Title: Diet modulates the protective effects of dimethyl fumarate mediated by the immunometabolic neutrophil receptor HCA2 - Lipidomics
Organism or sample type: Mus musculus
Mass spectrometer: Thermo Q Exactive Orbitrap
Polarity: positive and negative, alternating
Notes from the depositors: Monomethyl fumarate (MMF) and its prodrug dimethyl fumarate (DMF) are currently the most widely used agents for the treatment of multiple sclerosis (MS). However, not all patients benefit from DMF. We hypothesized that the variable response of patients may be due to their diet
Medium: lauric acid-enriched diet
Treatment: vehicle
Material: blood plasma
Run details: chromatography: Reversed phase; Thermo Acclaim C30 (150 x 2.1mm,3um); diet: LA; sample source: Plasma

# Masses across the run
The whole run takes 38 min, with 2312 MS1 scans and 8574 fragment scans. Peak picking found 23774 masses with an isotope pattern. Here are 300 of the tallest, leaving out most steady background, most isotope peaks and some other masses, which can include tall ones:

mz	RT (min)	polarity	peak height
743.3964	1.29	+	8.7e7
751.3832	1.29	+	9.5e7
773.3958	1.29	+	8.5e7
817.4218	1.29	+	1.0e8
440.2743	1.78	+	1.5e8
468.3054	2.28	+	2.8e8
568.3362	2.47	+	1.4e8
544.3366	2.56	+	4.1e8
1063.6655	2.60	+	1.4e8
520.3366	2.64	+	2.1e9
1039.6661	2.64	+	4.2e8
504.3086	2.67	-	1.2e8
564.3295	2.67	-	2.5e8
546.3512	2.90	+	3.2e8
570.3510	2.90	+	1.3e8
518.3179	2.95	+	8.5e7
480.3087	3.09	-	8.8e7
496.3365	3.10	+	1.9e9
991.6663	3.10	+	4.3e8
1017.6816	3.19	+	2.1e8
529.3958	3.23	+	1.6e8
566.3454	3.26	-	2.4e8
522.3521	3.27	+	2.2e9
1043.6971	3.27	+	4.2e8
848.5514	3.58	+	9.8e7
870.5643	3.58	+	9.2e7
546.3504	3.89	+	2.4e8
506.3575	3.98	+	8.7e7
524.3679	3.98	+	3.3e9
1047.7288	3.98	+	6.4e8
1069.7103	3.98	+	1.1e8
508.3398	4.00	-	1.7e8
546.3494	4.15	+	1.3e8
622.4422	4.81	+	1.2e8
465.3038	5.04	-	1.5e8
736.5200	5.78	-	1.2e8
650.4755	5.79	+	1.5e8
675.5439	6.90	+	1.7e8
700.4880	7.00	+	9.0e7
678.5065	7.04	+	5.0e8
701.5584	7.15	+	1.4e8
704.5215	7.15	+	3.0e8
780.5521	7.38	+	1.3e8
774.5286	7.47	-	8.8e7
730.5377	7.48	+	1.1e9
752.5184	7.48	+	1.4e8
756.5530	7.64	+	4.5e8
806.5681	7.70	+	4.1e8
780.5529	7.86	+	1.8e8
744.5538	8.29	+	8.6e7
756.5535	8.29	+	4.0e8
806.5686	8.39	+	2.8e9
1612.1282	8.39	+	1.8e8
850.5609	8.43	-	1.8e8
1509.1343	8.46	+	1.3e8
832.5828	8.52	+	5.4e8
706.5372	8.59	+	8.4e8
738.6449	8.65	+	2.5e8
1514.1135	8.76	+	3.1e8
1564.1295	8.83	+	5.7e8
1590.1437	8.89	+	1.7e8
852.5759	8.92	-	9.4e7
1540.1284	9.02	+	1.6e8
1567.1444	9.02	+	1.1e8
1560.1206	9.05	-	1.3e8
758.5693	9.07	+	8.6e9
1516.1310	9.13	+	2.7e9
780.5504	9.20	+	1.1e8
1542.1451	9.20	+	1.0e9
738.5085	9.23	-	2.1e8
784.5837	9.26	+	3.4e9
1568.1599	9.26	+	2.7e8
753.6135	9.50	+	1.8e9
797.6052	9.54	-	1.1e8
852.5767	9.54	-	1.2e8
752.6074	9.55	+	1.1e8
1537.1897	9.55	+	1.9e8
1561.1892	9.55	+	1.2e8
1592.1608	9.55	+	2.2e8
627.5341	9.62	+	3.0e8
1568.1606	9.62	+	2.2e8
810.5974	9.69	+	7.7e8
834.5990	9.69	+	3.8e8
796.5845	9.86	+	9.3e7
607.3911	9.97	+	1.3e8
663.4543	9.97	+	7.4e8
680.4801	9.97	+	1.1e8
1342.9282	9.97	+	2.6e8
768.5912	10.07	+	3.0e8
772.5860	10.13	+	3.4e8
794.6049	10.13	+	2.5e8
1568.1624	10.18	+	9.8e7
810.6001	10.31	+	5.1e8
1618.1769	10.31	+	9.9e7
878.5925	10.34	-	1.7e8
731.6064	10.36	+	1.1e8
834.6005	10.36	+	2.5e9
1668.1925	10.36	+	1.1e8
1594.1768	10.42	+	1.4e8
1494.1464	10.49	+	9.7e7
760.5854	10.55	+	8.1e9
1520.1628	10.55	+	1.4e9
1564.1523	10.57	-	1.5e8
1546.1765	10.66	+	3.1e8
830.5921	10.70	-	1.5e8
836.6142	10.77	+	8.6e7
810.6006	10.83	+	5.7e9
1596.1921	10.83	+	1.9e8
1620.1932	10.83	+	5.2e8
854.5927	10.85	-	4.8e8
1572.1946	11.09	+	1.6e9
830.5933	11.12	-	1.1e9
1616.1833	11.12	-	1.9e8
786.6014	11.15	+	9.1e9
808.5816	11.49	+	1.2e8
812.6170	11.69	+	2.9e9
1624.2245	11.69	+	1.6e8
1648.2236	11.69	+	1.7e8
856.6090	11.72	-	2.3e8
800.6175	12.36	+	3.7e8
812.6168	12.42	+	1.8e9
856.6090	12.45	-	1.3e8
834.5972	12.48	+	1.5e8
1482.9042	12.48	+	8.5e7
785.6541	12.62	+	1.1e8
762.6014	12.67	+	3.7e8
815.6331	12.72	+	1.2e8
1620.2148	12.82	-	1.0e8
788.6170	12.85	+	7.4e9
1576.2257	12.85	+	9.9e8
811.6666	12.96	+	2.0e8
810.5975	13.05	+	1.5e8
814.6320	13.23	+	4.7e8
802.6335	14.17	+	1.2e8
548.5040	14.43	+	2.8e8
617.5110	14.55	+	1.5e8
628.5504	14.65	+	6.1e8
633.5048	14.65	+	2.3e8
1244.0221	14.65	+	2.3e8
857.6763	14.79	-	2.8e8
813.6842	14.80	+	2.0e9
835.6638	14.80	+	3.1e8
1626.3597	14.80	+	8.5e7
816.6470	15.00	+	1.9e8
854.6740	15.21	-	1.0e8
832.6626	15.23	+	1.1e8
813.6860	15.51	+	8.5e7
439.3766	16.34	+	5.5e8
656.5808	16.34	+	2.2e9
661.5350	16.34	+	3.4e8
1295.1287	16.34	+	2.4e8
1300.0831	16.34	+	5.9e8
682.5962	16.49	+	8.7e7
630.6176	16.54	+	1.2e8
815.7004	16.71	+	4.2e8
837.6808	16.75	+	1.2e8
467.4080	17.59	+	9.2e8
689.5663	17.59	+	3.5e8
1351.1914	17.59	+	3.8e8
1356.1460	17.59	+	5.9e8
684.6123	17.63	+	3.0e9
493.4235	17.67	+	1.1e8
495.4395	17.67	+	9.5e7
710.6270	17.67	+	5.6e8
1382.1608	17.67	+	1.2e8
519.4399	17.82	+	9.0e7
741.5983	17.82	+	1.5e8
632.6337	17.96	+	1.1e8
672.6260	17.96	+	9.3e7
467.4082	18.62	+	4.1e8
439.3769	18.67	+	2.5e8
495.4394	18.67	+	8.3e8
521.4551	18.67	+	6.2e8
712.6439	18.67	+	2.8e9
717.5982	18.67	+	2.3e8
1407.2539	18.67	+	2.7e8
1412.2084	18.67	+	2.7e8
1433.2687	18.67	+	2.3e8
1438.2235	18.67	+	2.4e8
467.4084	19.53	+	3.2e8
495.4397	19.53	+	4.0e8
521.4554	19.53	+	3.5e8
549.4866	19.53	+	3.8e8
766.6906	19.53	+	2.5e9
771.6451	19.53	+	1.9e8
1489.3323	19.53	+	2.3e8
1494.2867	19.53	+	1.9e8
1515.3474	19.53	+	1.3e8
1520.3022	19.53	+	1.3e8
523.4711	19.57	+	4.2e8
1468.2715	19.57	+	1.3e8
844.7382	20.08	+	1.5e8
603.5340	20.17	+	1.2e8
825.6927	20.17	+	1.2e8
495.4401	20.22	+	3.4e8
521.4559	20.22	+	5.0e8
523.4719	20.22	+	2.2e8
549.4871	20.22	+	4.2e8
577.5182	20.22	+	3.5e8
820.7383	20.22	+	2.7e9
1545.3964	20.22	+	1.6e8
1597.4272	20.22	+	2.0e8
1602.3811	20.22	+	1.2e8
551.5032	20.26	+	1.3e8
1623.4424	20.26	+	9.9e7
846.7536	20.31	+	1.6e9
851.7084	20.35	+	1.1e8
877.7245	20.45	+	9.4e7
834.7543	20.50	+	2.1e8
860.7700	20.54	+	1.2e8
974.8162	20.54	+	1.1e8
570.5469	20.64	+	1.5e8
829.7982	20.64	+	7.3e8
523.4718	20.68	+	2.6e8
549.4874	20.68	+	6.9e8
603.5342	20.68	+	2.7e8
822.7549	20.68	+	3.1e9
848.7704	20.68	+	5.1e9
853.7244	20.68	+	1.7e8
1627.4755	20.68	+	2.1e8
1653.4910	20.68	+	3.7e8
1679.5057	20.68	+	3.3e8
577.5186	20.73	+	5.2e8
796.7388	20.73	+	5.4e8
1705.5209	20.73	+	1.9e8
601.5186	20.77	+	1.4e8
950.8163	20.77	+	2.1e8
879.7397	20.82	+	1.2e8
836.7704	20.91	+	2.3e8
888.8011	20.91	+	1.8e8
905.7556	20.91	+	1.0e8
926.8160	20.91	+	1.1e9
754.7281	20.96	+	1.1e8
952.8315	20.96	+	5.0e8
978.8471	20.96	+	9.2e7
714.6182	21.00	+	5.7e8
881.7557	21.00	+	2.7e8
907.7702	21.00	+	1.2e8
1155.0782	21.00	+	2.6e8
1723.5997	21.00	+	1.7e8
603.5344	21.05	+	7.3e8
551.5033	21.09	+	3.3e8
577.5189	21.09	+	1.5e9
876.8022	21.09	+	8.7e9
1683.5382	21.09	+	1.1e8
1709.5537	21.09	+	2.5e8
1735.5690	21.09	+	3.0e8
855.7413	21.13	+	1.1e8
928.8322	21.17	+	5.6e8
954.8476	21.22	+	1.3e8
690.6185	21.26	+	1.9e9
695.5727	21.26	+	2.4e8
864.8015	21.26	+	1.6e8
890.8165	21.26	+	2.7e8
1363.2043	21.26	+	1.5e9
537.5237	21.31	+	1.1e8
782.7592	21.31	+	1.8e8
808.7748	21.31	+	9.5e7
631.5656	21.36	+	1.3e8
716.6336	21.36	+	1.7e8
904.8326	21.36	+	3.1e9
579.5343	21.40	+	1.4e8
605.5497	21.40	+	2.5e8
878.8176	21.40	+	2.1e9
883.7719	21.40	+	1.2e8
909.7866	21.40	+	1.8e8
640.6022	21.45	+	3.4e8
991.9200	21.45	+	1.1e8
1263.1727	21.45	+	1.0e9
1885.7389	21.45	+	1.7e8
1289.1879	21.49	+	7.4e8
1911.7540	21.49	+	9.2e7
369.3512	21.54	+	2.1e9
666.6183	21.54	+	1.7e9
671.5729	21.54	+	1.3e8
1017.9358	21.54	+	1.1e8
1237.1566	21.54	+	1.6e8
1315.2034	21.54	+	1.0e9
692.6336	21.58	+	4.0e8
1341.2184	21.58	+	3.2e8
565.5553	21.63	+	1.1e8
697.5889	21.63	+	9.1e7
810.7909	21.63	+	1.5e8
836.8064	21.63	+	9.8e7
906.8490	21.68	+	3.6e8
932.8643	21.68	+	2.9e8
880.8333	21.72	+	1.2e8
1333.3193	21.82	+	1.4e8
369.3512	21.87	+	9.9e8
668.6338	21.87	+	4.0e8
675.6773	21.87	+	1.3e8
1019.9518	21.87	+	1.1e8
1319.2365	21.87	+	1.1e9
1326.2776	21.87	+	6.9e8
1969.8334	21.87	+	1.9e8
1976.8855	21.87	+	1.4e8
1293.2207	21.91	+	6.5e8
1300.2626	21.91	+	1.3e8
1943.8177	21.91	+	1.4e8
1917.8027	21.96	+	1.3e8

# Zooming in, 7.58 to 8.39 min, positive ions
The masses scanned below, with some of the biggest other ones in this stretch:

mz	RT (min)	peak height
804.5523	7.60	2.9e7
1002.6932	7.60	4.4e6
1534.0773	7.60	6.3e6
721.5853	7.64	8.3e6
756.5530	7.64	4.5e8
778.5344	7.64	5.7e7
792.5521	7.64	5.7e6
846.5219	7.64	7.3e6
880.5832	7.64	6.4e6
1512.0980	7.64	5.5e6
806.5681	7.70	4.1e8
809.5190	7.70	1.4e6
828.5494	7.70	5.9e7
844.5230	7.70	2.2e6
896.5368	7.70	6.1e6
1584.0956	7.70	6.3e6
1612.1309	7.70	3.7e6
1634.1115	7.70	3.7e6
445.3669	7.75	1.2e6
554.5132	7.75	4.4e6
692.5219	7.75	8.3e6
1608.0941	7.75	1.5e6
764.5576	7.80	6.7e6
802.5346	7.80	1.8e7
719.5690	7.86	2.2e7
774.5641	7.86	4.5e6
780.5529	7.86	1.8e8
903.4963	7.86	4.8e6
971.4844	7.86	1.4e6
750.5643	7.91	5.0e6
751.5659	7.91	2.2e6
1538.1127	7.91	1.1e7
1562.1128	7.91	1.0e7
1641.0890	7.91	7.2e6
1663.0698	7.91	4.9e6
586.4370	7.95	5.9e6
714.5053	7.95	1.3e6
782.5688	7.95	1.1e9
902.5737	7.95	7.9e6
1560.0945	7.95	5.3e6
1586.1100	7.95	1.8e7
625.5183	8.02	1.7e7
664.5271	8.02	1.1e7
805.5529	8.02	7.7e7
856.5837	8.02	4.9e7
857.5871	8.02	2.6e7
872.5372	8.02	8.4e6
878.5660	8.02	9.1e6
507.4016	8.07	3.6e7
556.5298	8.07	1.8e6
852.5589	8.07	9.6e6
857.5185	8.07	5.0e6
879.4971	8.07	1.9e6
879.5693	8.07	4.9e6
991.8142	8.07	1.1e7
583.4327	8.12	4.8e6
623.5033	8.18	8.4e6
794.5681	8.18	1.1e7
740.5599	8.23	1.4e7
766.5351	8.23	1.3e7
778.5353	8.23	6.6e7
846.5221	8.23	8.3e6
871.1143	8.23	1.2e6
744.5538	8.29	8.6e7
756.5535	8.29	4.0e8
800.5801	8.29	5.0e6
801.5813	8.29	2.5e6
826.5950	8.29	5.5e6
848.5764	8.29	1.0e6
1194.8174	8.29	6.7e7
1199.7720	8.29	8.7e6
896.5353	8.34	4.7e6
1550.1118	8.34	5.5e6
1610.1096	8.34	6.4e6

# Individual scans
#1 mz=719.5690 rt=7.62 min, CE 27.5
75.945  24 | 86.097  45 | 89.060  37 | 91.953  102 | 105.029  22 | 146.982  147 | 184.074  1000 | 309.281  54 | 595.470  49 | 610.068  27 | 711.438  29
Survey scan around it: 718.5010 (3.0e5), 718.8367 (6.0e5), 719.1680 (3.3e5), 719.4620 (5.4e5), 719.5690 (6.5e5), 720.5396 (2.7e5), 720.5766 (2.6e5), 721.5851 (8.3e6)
Tentative composition C39H80N2O7P+. Confidence 0.72. The spectrum may be mixed.
Peak assignments: m/z 86.097 C5H12N+; m/z 184.074 C5H15NO4P+; m/z 309.281 C20H37O2+; m/z 595.470 C32H68O7P+

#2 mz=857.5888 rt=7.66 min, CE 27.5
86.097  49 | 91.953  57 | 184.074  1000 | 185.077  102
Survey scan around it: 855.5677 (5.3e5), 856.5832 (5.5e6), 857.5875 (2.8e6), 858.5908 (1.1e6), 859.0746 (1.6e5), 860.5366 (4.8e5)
Probably PC 42:9, C50H82NO8P, as [M+H]+. The selected precursor is its M+1 isotope peak. Confidence 0.78.

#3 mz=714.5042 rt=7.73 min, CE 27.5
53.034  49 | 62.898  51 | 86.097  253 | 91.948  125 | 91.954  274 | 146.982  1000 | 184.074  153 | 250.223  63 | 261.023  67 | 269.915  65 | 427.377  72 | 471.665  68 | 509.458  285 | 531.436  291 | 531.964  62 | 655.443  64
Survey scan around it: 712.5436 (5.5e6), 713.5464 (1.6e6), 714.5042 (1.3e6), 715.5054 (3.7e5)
Likely formula C37H74NO8P ([M+Na]+, ion C37H74NNaO8P+). Confidence 0.90. Likely class: Glycerophospholipids.
Peak assignments: m/z 86.097 C5H12N+; m/z 146.982 C2H5NaO4P+; m/z 427.377 C26H51O4+

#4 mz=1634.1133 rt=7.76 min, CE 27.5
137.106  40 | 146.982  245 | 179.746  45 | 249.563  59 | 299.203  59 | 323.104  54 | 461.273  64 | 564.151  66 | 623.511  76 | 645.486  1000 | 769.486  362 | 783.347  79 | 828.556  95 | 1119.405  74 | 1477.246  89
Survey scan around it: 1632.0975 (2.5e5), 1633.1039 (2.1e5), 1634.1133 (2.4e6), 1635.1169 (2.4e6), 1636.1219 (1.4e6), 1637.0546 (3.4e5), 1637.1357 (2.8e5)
Tentative composition C92H160N2NaO16P2+. Another ion of the same compound would help confirm this. Much of the strong signal is not assigned to this ion.

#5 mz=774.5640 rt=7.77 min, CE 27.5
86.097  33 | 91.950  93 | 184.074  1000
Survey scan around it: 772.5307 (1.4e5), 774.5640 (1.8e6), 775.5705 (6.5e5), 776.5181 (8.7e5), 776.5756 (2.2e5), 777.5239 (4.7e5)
Probably PC 34:2;O, C42H80NO9P, as [M+H]+. Confidence 0.84.
Peak assignments: m/z 184.074 C5H15NO4P+

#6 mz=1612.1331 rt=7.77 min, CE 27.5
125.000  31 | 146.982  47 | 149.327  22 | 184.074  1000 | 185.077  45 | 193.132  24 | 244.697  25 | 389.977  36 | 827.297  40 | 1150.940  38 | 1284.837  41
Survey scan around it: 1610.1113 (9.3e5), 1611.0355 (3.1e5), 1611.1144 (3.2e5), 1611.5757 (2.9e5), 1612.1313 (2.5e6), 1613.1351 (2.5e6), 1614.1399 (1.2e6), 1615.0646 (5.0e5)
Probably PC 38:6, C46H80NO8P, as [2M+H]+. Another ion of the same compound would help confirm this. Confidence 0.86.
Peak assignments: m/z 184.074 C5H15NO4P+

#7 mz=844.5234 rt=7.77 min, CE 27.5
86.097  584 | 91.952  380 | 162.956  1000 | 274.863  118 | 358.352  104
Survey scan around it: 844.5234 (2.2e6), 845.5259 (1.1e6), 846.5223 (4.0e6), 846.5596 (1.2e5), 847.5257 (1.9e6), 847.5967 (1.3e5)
A weak lead: PC 38:6, C46H80NO8P, [M+K]+. Another ion of the same compound would help confirm this. Confidence 0.52.
Peak assignments: m/z 86.097 C5H12N+; m/z 162.956 C2H5KO4P+

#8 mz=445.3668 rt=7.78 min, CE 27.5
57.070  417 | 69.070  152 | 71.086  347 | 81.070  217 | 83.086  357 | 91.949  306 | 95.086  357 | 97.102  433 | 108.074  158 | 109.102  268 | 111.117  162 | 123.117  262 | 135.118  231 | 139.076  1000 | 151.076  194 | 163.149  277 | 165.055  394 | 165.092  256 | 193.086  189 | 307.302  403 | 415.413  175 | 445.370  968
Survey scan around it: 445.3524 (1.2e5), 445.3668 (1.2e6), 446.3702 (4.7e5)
Tentative composition C29H49O3+. Confidence 0.74.
Candidates for C29H48O3 [M+H]+, with the chance of each: 29% CC(=O)OC1CC2(C)C(CCC3C2CCC2(C)C(C(C)CCCC(C)C)CCC32)CC1=O; 12% CC(=O)OC1CC2CCC3C(CCC4(C)C(C(C)CCCC(C)C)CCC34)C2(C)CC1=O; 8% CC(=O)OC1CCC2(C)C(C1)C(=O)CC1C2CCC2(C)C(C(C)CCCC(C)C)CCC12; 51% other
Peak assignments: m/z 57.070 C4H9+; m/z 69.070 C5H9+; m/z 71.086 C5H11+; m/z 81.070 C6H9+; m/z 83.086 C6H11+; m/z 95.086 C7H11+; m/z 97.102 C7H13+; m/z 109.102 C8H13+; m/z 111.117 C8H15+; m/z 123.117 C9H15+; m/z 135.118 C10H15+; m/z 139.076 C8H11O2+; m/z 151.076 C9H11O2+; m/z 163.149 C12H19+; m/z 165.055 C9H9O3+; m/z 165.092 C10H13O2+; m/z 193.086 C11H13O3+; m/z 307.302 C21H39O+; m/z 445.370 C29H49O3+ precursor

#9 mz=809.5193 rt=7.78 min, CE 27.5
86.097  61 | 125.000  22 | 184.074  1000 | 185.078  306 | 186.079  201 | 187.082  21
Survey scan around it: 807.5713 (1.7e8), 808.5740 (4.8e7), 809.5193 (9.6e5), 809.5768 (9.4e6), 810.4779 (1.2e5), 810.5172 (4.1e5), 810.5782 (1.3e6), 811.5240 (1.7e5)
Probably PS 38:6, C44H74NO10P, as [M+H]+. The selected precursor is its M+1 isotope peak. Confidence 0.80. The spectrum may be mixed.

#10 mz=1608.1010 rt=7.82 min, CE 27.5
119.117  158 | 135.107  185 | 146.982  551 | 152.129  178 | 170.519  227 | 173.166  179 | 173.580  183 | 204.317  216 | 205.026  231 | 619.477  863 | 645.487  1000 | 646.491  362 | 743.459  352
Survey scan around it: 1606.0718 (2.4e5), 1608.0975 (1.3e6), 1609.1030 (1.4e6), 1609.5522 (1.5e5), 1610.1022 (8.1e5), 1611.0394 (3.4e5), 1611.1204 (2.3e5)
Tentative composition C92H157N2O16P2+. Another ion of the same compound would help confirm this. Much of the strong signal is not assigned to this ion.

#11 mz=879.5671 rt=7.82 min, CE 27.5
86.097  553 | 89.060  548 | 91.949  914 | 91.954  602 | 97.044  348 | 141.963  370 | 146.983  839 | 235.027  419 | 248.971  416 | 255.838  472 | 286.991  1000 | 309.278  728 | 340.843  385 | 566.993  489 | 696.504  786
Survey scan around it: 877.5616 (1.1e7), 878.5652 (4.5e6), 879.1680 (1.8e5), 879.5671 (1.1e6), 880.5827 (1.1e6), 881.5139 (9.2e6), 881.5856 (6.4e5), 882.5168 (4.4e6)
Probably PC 42:9, C50H82NO8P, as [M+Na]+. The selected precursor is its M+1 isotope peak. Confidence 0.72.

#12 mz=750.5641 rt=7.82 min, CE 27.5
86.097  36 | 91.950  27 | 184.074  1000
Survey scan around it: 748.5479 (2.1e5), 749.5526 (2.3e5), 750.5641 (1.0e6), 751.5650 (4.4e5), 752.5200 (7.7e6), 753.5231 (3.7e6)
Ion formula C40H81NO9P+; adduct and structure open. Confidence 1.00. Likely class: Glycerophospholipids.
Peak assignments: m/z 184.074 C5H15NO4P+

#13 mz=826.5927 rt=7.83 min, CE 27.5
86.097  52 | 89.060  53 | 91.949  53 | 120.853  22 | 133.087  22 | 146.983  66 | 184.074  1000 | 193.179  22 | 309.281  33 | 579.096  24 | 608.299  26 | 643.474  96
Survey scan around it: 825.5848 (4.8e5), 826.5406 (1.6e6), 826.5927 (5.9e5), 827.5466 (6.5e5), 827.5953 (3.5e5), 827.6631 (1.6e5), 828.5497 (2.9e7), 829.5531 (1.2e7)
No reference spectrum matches. No formula scored well. Low-mass fragments fit 89.060 C4H9O2+, 86.097 C5H12N+. The spectrum may be mixed.

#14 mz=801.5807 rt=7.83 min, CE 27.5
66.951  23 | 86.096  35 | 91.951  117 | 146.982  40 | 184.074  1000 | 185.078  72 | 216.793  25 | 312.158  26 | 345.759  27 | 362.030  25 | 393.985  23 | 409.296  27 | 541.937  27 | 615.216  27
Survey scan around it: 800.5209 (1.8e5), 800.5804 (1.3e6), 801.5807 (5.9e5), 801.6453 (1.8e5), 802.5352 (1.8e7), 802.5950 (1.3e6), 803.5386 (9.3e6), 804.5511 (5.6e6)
A weak lead: PC 36:3;O, C44H82NO9P, [M+H]+. The selected precursor is its M+1 isotope peak. Confidence 0.68.

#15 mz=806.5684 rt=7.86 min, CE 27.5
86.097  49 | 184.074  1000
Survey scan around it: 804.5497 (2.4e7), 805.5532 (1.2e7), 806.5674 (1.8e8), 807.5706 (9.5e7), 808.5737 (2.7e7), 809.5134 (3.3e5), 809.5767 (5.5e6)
Appears at about the same time as scan 6, and together they fit one molecule, C46H80NO8P, as [2M+H]+ there and [M+H]+ here. Lipid PC 38:6 (C46H80NO8P, [M+H]+); chains and positions are not fixed. Confidence 0.97.
Peak assignments: m/z 86.097 C5H12N+; m/z 184.074 C5H15NO4P+

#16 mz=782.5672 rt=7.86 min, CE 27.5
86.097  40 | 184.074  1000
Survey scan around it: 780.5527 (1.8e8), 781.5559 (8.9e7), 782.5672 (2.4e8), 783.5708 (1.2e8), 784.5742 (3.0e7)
Likely formula C44H80NO8P ([M+H]+, ion C44H81NO8P+). Confidence 0.88. Likely class: Glycerophospholipids.
Peak assignments: m/z 86.097 C5H12N+; m/z 184.074 C5H15NO4P+

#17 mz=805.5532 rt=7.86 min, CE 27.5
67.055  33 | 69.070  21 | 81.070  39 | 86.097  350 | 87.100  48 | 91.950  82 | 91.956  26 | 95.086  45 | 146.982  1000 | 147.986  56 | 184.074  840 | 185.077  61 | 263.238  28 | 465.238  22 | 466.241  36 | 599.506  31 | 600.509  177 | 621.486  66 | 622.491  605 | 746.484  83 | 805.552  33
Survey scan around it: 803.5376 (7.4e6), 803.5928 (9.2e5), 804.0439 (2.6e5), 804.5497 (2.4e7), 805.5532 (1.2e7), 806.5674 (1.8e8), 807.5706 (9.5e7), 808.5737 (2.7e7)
Tentative composition C46H79NO8P+. Confidence 0.85. Likely class: Glycerophospholipids. The selected precursor is its M+1 isotope peak.

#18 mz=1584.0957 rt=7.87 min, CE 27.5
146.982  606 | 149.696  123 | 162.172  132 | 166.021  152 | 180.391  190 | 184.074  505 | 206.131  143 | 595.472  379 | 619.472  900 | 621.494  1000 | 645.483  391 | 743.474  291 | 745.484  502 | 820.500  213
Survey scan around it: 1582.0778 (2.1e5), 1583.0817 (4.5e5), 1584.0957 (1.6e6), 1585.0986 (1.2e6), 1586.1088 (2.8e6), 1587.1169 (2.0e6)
Tentative composition C90H157N2O16P2+. Another ion of the same compound would help confirm this. Much of the strong signal is not assigned to this ion.

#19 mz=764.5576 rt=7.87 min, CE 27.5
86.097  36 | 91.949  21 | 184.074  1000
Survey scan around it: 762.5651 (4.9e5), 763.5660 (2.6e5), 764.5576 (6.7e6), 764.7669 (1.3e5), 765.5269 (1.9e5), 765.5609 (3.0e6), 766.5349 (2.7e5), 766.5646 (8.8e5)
Probably PC O-36:6, C44H78NO7P, as [M+H]+. Confidence 0.81.
Peak assignments: m/z 184.074 C5H15NO4P+

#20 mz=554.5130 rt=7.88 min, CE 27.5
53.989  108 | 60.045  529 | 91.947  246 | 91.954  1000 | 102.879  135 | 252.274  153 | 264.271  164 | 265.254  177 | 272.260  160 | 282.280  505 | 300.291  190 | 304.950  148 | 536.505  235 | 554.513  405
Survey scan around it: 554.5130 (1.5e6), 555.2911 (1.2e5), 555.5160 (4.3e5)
Tentative composition C34H68NO4+. Confidence 0.85.
Peak assignments: m/z 60.045 C2H6NO+; m/z 264.271 C18H34N+; m/z 265.254 C18H33O+; m/z 272.260 C16H34NO2+; m/z 282.280 C18H36NO+; m/z 300.291 C18H38NO2+; m/z 536.505 C34H66NO3+; m/z 554.513 C34H68NO4+ precursor

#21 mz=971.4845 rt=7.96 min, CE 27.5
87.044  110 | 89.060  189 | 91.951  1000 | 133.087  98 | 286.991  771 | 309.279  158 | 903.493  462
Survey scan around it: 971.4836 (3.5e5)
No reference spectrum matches. No formula scored well. Low-mass fragments fit 89.060 C4H9O2+, 87.044 C4H7O2+. Commonly read as 89.060 (polyethylene glycol unit), though other structures fit.

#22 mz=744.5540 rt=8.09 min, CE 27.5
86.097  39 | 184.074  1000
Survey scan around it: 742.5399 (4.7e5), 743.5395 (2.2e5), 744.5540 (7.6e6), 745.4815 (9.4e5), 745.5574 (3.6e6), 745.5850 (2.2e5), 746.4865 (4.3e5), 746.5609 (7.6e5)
Likely formula C41H78NO8P ([M+H]+, ion C41H79NO8P+). Confidence 0.89. Likely class: Glycerophospholipids.
Peak assignments: m/z 184.074 C5H15NO4P+

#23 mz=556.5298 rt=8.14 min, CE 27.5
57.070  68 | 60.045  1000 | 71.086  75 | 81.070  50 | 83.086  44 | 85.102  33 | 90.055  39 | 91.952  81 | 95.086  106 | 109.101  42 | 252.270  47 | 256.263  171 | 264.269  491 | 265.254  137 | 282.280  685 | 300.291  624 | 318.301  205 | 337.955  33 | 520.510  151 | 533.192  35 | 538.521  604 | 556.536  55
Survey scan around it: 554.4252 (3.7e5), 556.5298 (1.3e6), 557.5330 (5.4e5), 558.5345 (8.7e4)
A weak lead: Cer 34:0;O3, C34H69NO4, [M+H]+. Confidence 0.70.
Peak assignments: m/z 57.070 C4H9+; m/z 60.045 C2H6NO+; m/z 71.086 C5H11+; m/z 81.070 C6H9+; m/z 83.086 C6H11+; m/z 95.086 C7H11+; m/z 109.101 C8H13+; m/z 252.270 C17H34N+; m/z 256.263 C16H34NO+; m/z 264.269 C18H34N+; m/z 265.254 C18H33O+; m/z 282.280 C18H36NO+; m/z 300.291 C18H38NO2+; m/z 318.301 C18H40NO3+; m/z 520.510 C34H66NO2+; m/z 538.521 C34H68NO3+; m/z 556.536 C34H70NO4+ precursor

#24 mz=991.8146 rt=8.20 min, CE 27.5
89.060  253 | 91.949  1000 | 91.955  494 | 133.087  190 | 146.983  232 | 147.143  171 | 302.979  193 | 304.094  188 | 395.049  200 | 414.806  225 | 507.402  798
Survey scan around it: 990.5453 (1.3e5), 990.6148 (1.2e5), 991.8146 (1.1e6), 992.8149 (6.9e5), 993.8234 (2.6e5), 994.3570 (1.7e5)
Ion formula C58H112NaO10+; adduct and structure open. Another ion of the same compound would help confirm this. Much of the strong signal is not assigned to this ion.

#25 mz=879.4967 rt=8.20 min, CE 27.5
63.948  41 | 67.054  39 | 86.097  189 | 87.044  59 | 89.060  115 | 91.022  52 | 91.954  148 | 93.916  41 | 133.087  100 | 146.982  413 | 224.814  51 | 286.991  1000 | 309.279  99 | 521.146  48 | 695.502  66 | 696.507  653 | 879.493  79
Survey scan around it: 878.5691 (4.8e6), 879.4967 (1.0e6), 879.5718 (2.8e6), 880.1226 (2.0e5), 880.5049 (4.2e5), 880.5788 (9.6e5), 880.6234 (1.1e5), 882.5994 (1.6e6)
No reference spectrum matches. No formula scored well. Low-mass fragments fit 89.060 C4H9O2+, 87.044 C4H7O2+, 86.097 C5H12N+. Commonly read as 86.097 (leucine or isoleucine immonium), though other structures fit. The spectrum may be mixed.

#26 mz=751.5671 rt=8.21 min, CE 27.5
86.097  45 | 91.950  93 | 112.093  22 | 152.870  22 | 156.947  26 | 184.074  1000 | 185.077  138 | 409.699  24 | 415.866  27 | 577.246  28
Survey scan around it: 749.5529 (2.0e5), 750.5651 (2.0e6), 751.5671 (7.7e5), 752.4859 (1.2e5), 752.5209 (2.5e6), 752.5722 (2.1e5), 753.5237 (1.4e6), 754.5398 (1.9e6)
Probably PS O-34:0, C40H80NO9P, as [M+H]+. The selected precursor is its M+1 isotope peak. Confidence 0.80.

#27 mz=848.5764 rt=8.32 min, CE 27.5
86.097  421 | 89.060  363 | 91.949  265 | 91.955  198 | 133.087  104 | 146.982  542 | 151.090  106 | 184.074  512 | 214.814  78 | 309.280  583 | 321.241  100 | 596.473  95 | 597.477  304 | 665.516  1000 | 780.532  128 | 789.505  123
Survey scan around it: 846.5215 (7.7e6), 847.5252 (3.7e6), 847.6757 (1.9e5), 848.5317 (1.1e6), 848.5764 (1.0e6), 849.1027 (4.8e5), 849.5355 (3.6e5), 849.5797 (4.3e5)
A weak lead: PC 38:4;O, C46H84NO9P, [M+Na]+. Confidence 0.56. The spectrum may be mixed.
Peak assignments: m/z 86.097 C5H12N+; m/z 146.982 C2H5NaO4P+; m/z 789.505 C43H75NaO9P+

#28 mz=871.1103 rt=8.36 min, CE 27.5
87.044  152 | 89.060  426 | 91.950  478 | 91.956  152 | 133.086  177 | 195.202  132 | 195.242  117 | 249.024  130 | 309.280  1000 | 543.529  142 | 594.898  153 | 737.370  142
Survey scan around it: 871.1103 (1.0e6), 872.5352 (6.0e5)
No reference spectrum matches. No formula scored well. Low-mass fragments fit 89.060 C4H9O2+, 87.044 C4H7O2+. Commonly read as 89.060 (polyethylene glycol unit), though other structures fit.

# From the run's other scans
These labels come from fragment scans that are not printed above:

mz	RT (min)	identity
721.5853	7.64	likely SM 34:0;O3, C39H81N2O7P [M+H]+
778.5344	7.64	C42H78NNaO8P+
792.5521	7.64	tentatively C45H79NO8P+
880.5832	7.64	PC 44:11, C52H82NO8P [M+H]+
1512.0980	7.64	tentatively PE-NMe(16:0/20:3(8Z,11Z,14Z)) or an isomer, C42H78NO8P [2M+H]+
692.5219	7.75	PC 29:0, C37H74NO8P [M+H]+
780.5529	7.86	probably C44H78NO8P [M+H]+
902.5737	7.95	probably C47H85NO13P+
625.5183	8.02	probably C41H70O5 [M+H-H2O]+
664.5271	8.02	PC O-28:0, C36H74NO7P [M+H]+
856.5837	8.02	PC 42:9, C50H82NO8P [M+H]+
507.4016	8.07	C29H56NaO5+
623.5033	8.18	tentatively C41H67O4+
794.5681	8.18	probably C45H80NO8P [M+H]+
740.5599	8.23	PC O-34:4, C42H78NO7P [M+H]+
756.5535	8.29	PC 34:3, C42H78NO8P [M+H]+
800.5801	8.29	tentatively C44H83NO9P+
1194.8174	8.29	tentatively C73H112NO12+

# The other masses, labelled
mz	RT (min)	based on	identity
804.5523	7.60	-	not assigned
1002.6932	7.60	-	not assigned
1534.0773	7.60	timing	probably [2M+Na]+ of the molecule that gives 1512.0980 (tentatively PE-NMe(16:0/20:3(8Z,11Z,14Z)) or an isomer)
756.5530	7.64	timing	probably [M+H]+ of the molecule that gives 1512.0980 (tentatively PE-NMe(16:0/20:3(8Z,11Z,14Z)) or an isomer)
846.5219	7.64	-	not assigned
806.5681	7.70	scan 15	PC 38:6, C46H80NO8P [M+H]+
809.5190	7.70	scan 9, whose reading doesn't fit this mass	not assigned
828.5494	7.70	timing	probably [M+Na]+ of the molecule that gives 806.5681 (PC 38:6)
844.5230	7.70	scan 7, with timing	probably [M+K]+ of the molecule that gives 806.5681 (PC 38:6)
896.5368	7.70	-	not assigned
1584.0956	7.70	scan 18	tentatively C90H157N2O16P2+ (the spectrum may be mixed)
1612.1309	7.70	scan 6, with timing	probably [2M+H]+ of the molecule that gives 806.5681 (PC 38:6)
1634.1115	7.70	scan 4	tentatively C92H160N2NaO16P2+ (the spectrum may be mixed)
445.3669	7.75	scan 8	tentatively C29H49O3+
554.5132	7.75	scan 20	tentatively C34H68NO4+
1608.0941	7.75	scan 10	tentatively C92H157N2O16P2+ (the spectrum may be mixed)
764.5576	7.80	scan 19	likely PC O-36:6, C44H78NO7P [M+H]+
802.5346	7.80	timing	probably [M+Na]+ of the molecule that gives 780.5529 (C44H78NO8P)
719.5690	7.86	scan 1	tentatively C39H80N2O7P+ (the spectrum may be mixed)
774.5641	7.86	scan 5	likely PC 34:2;O, C42H80NO9P [M+H]+
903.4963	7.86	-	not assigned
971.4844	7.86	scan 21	not assigned
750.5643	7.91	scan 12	C40H81NO9P+
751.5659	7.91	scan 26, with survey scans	probably an isotope peak of 750.5643
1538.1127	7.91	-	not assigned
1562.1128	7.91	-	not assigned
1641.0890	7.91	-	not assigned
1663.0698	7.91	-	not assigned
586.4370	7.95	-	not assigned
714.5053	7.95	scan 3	probably C37H74NO8P [M+Na]+
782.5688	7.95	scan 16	probably C44H80NO8P [M+H]+
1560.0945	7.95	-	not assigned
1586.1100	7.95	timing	probably [2M+Na]+ of the molecule that gives 782.5688 (C44H80NO8P)
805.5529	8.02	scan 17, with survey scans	probably an isotope peak of 804.5496
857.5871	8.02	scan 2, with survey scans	probably an isotope peak of 856.5837
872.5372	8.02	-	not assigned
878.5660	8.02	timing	probably [M+Na]+ of the molecule that gives 856.5837 (PC 42:9)
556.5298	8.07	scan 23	tentatively Cer 34:0;O3, C34H69NO4 [M+H]+
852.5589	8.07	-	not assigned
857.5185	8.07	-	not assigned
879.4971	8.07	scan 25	not assigned
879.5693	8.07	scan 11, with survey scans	probably an isotope peak of 878.5660
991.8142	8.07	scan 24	probably C58H112NaO10+ (the spectrum may be mixed)
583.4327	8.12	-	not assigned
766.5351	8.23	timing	probably [M+Na]+ of the molecule that gives 744.5538 (C41H78NO8P)
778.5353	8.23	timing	probably [M+Na]+ of the molecule that gives 756.5535 (PC 34:3)
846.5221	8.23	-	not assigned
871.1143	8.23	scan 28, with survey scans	probably an isotope peak of 870.6136
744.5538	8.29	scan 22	probably C41H78NO8P [M+H]+
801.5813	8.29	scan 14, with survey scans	probably an isotope peak of 800.5801
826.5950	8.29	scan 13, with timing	probably [M+H]+ of the molecule that gives 848.5764 (tentatively PC 38:4;O)
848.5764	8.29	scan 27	tentatively PC 38:4;O, C46H84NO9P [M+Na]+ (the spectrum may be mixed)
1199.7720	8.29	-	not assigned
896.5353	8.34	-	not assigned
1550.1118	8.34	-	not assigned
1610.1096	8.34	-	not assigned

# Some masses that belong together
- At 7.64 min, 3 masses probably come from one molecule, tentatively PE-NMe(16:0/20:3(8Z,11Z,14Z)) or an isomer (C42H78NO8P): 1512.0980 [2M+H]+, 756.5530 [M+H]+ and 1534.0773 [2M+Na]+.
- At 7.70 min, 4 masses probably come from one molecule, PC 38:6 (C46H80NO8P): 806.5681 [M+H]+, 828.5494 [M+Na]+, 844.5230 [M+K]+ and 1612.1309 [2M+H]+.
- At 7.86 min, 2 masses probably come from one molecule, C44H78NO8P: 780.5529 [M+H]+ and 802.5346 [M+Na]+.
- At 7.95 min, 2 masses probably come from one molecule, C44H80NO8P: 782.5688 [M+H]+ and 1586.1100 [2M+Na]+.
- At 8.02 min, 2 masses probably come from one molecule, PC 42:9 (C50H82NO8P): 856.5837 [M+H]+ and 878.5660 [M+Na]+.
- At 8.29 min, 2 masses probably come from one molecule, PC 34:3 (C42H78NO8P): 756.5535 [M+H]+ and 778.5353 [M+Na]+.
- At 8.29 min, 2 masses probably come from one molecule, tentatively PC 38:4;O (C46H84NO9P): 848.5764 [M+Na]+ and 826.5950 [M+H]+.
- At 8.29 min, 2 masses probably come from one molecule, C41H78NO8P: 744.5538 [M+H]+ and 766.5351 [M+Na]+.